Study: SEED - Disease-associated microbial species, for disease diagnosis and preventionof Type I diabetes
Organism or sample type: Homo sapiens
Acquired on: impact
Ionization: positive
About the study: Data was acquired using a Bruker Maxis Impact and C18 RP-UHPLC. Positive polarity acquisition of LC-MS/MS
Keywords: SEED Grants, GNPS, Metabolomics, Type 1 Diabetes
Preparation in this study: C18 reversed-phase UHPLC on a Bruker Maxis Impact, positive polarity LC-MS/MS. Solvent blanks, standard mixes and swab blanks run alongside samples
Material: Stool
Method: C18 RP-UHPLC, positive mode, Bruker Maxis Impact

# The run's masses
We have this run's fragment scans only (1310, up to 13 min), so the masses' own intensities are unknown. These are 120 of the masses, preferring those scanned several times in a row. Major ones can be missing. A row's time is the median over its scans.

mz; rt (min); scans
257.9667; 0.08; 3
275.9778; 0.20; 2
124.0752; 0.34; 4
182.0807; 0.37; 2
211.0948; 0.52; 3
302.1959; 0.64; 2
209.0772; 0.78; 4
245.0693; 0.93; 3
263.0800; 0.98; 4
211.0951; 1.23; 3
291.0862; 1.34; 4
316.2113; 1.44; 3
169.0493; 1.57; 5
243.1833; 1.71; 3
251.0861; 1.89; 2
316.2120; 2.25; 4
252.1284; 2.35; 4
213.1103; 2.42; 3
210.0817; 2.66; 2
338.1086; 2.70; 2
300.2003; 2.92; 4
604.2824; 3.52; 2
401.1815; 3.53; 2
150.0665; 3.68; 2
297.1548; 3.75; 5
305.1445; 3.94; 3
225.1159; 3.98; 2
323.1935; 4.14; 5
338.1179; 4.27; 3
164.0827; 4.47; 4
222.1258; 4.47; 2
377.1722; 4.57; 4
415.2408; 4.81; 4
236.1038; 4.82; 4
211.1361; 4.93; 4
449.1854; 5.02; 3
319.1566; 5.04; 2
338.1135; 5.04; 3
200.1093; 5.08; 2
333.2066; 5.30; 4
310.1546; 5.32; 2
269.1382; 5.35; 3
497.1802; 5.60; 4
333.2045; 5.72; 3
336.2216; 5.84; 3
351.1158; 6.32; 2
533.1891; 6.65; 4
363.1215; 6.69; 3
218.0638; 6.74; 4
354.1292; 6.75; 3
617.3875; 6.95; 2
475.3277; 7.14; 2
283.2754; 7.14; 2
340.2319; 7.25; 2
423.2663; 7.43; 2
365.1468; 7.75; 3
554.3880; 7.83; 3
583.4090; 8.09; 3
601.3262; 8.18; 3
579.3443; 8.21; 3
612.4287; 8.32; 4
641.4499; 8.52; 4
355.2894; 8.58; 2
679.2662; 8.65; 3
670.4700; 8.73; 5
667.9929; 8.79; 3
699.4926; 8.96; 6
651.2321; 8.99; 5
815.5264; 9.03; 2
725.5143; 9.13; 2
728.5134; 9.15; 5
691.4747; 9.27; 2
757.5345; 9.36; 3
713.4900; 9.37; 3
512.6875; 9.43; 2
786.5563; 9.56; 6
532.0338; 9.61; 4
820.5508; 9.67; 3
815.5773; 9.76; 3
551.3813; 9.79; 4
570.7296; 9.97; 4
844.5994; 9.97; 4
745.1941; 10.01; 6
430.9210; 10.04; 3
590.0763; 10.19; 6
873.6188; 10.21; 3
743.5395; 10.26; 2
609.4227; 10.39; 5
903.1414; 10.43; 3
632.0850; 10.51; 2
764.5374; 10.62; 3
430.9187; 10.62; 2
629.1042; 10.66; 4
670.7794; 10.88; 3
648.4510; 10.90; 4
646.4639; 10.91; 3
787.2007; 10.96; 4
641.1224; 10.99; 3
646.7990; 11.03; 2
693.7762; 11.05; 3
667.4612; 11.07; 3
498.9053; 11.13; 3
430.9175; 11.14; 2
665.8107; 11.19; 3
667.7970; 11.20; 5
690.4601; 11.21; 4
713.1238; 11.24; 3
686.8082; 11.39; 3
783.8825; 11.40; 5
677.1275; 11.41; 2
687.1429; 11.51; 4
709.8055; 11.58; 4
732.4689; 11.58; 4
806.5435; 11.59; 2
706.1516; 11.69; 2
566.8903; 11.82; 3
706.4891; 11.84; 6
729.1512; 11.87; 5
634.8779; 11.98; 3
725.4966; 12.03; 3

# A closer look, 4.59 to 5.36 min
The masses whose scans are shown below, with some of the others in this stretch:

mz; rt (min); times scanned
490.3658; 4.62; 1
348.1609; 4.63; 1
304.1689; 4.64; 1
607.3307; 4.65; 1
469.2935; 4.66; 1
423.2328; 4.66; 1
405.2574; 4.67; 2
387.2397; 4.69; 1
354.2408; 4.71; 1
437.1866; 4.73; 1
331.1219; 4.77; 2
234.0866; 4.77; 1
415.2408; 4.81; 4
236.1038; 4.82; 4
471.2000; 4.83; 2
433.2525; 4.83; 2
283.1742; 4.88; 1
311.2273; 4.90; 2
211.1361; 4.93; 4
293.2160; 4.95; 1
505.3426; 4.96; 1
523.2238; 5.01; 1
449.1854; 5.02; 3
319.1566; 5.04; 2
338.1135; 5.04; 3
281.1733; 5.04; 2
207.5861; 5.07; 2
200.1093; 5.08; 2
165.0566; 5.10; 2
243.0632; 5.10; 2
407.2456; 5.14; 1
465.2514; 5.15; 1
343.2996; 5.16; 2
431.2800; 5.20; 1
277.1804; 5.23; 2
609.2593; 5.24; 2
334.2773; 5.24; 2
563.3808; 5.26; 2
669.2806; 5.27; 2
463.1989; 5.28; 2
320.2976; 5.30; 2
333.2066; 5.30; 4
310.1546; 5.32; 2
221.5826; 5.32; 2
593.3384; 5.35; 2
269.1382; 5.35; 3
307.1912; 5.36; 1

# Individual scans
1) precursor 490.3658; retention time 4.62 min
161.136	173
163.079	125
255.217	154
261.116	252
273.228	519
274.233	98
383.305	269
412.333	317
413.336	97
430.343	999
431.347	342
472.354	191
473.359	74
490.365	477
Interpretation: Precursor loses H2O to 472.354, C2H4O2 to 430.343.

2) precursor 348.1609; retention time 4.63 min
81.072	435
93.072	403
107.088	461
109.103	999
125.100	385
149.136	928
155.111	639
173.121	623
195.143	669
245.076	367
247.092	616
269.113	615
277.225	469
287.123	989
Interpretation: By mass alone: 81.072 C6H9+.

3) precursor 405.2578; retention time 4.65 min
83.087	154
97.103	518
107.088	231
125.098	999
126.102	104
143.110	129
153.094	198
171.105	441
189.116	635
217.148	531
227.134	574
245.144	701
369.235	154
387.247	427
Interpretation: Precursor loses H2O to 387.247, 2 H2O to 369.235. By mass alone: 97.103 C7H13+, 83.087 C6H11+.

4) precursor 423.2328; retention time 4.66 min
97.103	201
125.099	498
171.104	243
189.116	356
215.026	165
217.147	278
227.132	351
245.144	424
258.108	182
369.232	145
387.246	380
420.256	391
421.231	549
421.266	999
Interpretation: By mass alone: 97.103 C7H13+.

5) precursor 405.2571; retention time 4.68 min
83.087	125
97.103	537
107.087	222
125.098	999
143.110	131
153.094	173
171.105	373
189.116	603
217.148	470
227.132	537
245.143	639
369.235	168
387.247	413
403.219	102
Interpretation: Precursor loses H2O to 387.247, 2 H2O to 369.235. By mass alone: 107.087 C8H11+, 97.103 C7H13+, 83.087 C6H11+.

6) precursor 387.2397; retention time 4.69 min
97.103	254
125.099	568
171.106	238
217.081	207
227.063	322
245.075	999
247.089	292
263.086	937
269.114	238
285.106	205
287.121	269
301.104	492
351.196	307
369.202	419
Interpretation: Best ion formula, uncertain: C20H35O7+. A better scan would help confirm this. Some main peaks are unassigned, so the spectrum may be mixed.

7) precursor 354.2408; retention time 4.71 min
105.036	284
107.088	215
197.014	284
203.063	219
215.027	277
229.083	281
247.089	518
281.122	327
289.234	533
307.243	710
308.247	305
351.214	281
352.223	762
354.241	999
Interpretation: Not annotated.

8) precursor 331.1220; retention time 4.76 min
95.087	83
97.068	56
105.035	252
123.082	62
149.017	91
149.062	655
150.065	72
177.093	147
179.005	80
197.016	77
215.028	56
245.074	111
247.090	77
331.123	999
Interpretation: By mass alone: 123.082 C8H11O+, 95.087 C7H11+. Tentative formulas, best first: C16H19N4O2S+, score 0.41.

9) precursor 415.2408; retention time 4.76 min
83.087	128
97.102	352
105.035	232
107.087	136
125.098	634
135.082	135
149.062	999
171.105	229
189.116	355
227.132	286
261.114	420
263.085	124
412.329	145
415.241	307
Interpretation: By mass alone: 107.087 C8H11+, 97.102 C7H13+, 83.087 C6H11+.

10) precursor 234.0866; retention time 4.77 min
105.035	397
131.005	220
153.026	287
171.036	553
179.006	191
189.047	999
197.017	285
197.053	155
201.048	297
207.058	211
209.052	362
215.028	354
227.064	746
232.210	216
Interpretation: No confident match or formula.

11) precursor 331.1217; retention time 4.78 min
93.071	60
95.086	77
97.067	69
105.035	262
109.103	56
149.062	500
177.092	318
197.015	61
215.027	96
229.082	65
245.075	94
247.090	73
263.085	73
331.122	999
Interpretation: Best ion formula, uncertain: C18H19O6+. A better scan would help confirm this.

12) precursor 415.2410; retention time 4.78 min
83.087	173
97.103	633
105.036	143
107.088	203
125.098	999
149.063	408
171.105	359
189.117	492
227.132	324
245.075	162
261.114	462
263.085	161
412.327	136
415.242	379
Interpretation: By mass alone: 125.098 C8H13O+, 97.103 C7H13+, 83.087 C6H11+.

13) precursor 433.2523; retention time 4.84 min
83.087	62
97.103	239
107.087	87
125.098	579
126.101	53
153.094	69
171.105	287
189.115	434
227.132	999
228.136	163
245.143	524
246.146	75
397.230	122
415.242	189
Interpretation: Precursor loses H2O to 415.242, 2 H2O to 397.230. By mass alone: 125.098 C8H13O+, 107.087 C8H11+, 97.103 C7H13+, 83.087 C6H11+.

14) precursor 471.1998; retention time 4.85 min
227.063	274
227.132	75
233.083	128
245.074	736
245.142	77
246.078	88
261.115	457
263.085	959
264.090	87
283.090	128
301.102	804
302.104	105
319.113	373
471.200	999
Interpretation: Best ion formula, uncertain: C21H36KO9+. This ion alone may not settle the call.
Fragment ions: 471.200 precursor | 319.113 C12H24KO7+ | 301.102 C12H22KO6+ | 245.074 C16H14K+ | 233.083 C13H13O4+

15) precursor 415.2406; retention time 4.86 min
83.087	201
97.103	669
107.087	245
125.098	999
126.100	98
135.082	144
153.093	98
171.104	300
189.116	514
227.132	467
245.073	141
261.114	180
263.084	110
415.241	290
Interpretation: By mass alone: 125.098 C8H13O+, 107.087 C8H11+, 97.103 C7H13+, 83.087 C6H11+. Tentative formulas, best first: C27H31N2O2+, score 0.22.

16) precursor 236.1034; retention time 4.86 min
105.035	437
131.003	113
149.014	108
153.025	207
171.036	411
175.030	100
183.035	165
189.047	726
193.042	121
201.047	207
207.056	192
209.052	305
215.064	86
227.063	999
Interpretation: Unassigned.

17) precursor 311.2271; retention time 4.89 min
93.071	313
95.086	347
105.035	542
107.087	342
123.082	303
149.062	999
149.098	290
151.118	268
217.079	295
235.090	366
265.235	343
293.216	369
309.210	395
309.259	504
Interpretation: Precursor loses H2O to 293.216. By mass alone: 123.082 C8H11O+, 107.087 C8H11+, 95.086 C7H11+, 93.071 C7H9+.

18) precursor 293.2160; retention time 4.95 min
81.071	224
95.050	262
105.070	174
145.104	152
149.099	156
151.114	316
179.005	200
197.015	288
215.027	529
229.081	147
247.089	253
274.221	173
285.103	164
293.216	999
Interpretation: By mass alone: 81.071 C6H9+.

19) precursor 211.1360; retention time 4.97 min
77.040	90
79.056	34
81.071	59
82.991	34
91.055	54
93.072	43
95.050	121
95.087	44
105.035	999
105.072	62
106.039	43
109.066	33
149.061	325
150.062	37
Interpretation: Ion C12H19O3+, likely [M+H]+ of C12H18O3; structure open.
Fragment ions: 149.061 C9H9O2+ | 105.035 C7H5O+ | 95.087 C7H11+ | 95.050 C6H7O+ | 93.072 C7H9+ | 91.055 C7H7+ | 81.071 C6H9+ | 77.040 C6H5+

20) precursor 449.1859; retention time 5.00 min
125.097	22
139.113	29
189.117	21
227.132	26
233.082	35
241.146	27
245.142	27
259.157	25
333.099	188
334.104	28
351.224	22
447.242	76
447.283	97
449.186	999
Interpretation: No annotation.

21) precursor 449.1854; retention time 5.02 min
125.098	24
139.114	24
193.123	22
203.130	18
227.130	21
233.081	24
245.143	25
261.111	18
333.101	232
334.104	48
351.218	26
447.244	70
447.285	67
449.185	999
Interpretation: By mass alone: 139.114 C9H15O+.

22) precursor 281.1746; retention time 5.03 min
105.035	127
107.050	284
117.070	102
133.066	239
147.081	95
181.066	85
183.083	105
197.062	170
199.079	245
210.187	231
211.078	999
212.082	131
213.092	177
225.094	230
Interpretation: Not annotated.

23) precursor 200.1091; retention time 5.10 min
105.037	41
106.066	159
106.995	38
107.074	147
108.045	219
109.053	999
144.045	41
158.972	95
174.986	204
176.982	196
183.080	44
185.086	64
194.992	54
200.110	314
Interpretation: Ion C13H14NO+, likely [M+H]+ of C13H13NO; structure open.
Fragment ions: 183.080 C13H11O+ loss of NH3 | 144.045 C9H6NO+ loss of C4H8 | 108.045 C6H6NO+ loss of C7H8 | 106.066 C7H8N+ loss of C6H6O

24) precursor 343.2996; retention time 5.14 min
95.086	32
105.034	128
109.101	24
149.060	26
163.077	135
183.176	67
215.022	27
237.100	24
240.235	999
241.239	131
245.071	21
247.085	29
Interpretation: Ion formula C19H39N2O3+; adduct and structure open.
Fragment ions: 240.235 C15H30NO+ | 183.176 C12H23O+ | 163.077 C10H11O2+ | 105.034 C7H5O+

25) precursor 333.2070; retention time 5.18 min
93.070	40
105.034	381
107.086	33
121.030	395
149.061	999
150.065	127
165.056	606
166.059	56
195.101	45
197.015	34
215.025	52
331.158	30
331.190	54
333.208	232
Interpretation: Best ion formula, uncertain: C20H29O4+. A better scan would help confirm this.
Fragment ions: 333.208 precursor | 195.101 C11H15O3+ | 165.056 C9H9O3+ | 149.061 C9H9O2+ | 121.030 C7H5O2+ | 105.034 C7H5O+

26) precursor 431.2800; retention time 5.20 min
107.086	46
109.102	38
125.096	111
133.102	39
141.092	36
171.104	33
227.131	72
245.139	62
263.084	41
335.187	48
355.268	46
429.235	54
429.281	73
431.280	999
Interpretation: Best ion formula, uncertain: C24H40NaO5+. A better scan would help confirm this.
Fragment ions: 431.280 precursor | 245.139 C12H21O5+ | 141.092 C8H13O2+ | 133.102 C10H13+ | 125.096 C8H13O+ | 109.102 C8H13+ | 107.086 C8H11+

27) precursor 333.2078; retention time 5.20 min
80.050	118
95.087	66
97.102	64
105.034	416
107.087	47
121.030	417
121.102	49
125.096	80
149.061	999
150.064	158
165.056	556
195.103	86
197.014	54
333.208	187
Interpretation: Best ion formula, uncertain: C20H29O4+. A better scan would help confirm this.
Fragment ions: 333.208 precursor | 195.103 C11H15O3+ | 165.056 C9H9O3+ | 149.061 C9H9O2+ | 125.096 C8H13O+ | 121.102 C9H13+ | 121.030 C7H5O2+ | 107.087 C8H11+ | 105.034 C7H5O+ | 97.102 C7H13+ | 95.087 C7H11+

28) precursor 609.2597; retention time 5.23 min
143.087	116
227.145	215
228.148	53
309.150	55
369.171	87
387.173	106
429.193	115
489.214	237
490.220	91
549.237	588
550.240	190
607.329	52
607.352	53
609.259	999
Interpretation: Ion C28H42NaO13+, likely [M+Na]+ of C28H42O13; structure open. A better scan would help confirm this.
Fragment ions: 609.259 precursor | 369.171 C20H26NaO5+ | 227.145 C16H19O+ | 143.087 C11H11+

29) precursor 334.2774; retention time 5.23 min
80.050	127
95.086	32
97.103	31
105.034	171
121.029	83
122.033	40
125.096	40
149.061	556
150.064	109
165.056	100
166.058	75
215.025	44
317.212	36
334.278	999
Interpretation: Ion formula C21H36NO2+; adduct and structure open.
Structure candidates for C21H36NO2 [M]+, most likely first: 16-pyridin-1-ium-1-ylhexadecanoic acid, O=C(O)CCCCCCCCCCCCCCC[n+]1ccccc1, p=0.24 | other, p=0.76
Fragment ions: 334.278 precursor | 149.061 C9H9O2+ | 125.096 C8H13O+ | 121.029 C7H5O2+ | 105.034 C7H5O+ | 97.103 C7H13+ | 95.086 C7H11+ | 80.050 C5H6N+

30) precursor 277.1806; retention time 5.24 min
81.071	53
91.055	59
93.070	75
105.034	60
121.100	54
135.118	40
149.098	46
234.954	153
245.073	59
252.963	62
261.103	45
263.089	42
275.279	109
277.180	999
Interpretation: Best ion formula, uncertain: C17H25O3+.

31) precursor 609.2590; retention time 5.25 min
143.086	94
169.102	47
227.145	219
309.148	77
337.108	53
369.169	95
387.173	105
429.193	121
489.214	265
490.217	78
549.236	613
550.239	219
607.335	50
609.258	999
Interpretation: Ion C28H42NaO13+, likely [M+Na]+ of C28H42O13; structure open. A better scan would help confirm this.
Fragment ions: 609.258 precursor | 429.193 C22H30NaO7+ | 369.169 C20H26NaO5+ | 337.108 C11H22NaO10+ | 227.145 C16H19O+ | 169.102 C13H13+ | 143.086 C11H11+

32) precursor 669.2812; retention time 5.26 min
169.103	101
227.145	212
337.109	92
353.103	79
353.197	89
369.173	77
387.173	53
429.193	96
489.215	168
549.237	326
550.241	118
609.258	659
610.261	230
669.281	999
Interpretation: Best ion formula, uncertain: C30H46NaO15+. A better scan would help confirm this.
Fragment ions: 669.281 precursor | 369.173 C15H29O10+ | 227.145 C16H19O+ | 169.103 C13H13+

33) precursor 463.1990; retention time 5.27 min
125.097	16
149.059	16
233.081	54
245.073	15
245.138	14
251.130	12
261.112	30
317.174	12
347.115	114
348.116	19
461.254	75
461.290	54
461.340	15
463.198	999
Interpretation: Ion formula C22H32NaO9+; adduct and structure open. A better scan would help confirm this.

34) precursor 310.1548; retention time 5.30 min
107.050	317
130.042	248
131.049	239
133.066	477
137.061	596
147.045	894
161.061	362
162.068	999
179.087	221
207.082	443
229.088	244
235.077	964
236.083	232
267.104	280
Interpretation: Tentative formulas, best first: C18H20N3O2+, score 0.77. Top candidate: [M+H]+ of C18H19N3O2. Assuming C18H20N3O2+: fragment formulas: 235.077 C16H11O2+, 207.082 C15H11O+, 179.087 C14H11+, 161.061 C10H9O2+, 147.045 C9H7O2+, 137.061 C8H9O2+, 133.066 C9H9O+, 131.049 C9H7O+, 107.050 C7H7O+.

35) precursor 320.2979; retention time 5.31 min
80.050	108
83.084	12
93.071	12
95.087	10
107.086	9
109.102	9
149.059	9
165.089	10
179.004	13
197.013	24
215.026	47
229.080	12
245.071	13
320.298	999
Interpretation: Ion C21H38NO+, likely [M]+ of C21H38NO; structure open. Likely class: Pyridines and derivatives. A better scan would help confirm this.
Structure candidates for C21H38NO [M]+, most likely first: 16-pyridin-1-ium-1-ylhexadecan-1-ol, OCCCCCCCCCCCCCCCC[n+]1ccccc1, p=0.15 | other, p=0.85
Fragment ions: 320.298 precursor | 109.102 C8H13+ | 107.086 C8H11+ | 95.087 C7H11+ | 93.071 C7H9+ | 83.084 C6H11+ | 80.050 C5H6N+

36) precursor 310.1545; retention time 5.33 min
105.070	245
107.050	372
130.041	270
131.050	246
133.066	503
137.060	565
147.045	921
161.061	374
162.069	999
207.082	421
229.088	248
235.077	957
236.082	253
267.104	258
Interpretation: Tentative formulas, best first: C18H20N3O2+, score 0.72. Top candidate: [M+H]+ of C18H19N3O2. Assuming C18H20N3O2+: assigned product ions: 235.077 C16H11O2+, 207.082 C15H11O+, 161.061 C10H9O2+, 147.045 C9H7O2+, 137.060 C8H9O2+, 133.066 C9H9O+, 131.050 C9H7O+, 107.050 C7H7O+, 105.070 C8H9+.

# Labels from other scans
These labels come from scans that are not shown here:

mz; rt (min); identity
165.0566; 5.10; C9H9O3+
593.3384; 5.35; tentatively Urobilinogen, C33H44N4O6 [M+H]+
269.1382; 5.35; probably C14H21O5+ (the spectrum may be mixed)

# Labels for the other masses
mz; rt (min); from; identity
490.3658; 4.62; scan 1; no label
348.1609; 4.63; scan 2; no label
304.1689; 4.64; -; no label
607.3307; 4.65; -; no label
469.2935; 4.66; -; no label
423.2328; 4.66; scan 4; no label
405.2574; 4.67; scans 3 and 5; no label
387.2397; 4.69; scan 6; tentatively C20H35O7+ (the spectrum may be mixed)
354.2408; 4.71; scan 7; no label
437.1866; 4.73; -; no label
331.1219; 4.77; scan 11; tentatively C18H19O6+
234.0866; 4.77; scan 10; no label
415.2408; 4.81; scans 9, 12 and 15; no label
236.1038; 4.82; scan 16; no label
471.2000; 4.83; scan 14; tentatively C21H36KO9+
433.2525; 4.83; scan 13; no label
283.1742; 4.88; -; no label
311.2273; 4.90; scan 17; no label
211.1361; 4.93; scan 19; probably C12H18O3 [M+H]+
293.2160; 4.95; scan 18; no label
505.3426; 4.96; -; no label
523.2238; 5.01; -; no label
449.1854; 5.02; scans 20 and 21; no label
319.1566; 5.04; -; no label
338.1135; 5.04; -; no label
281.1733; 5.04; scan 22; no label
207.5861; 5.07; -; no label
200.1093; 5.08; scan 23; probably C13H13NO [M+H]+
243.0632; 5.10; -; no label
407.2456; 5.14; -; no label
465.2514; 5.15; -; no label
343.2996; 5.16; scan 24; C19H39N2O3+
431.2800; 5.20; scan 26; tentatively C24H40NaO5+
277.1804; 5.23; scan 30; tentatively C17H25O3+
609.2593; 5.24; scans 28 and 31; probably C28H42O13 [M+Na]+
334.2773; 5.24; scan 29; C21H36NO2+
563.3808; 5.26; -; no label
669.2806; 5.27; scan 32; tentatively C30H46NaO15+
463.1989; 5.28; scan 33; probably C22H32NaO9+
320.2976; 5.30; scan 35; probably C21H38NO [M]+
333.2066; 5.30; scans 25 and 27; tentatively C20H29O4+
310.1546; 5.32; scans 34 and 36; no label
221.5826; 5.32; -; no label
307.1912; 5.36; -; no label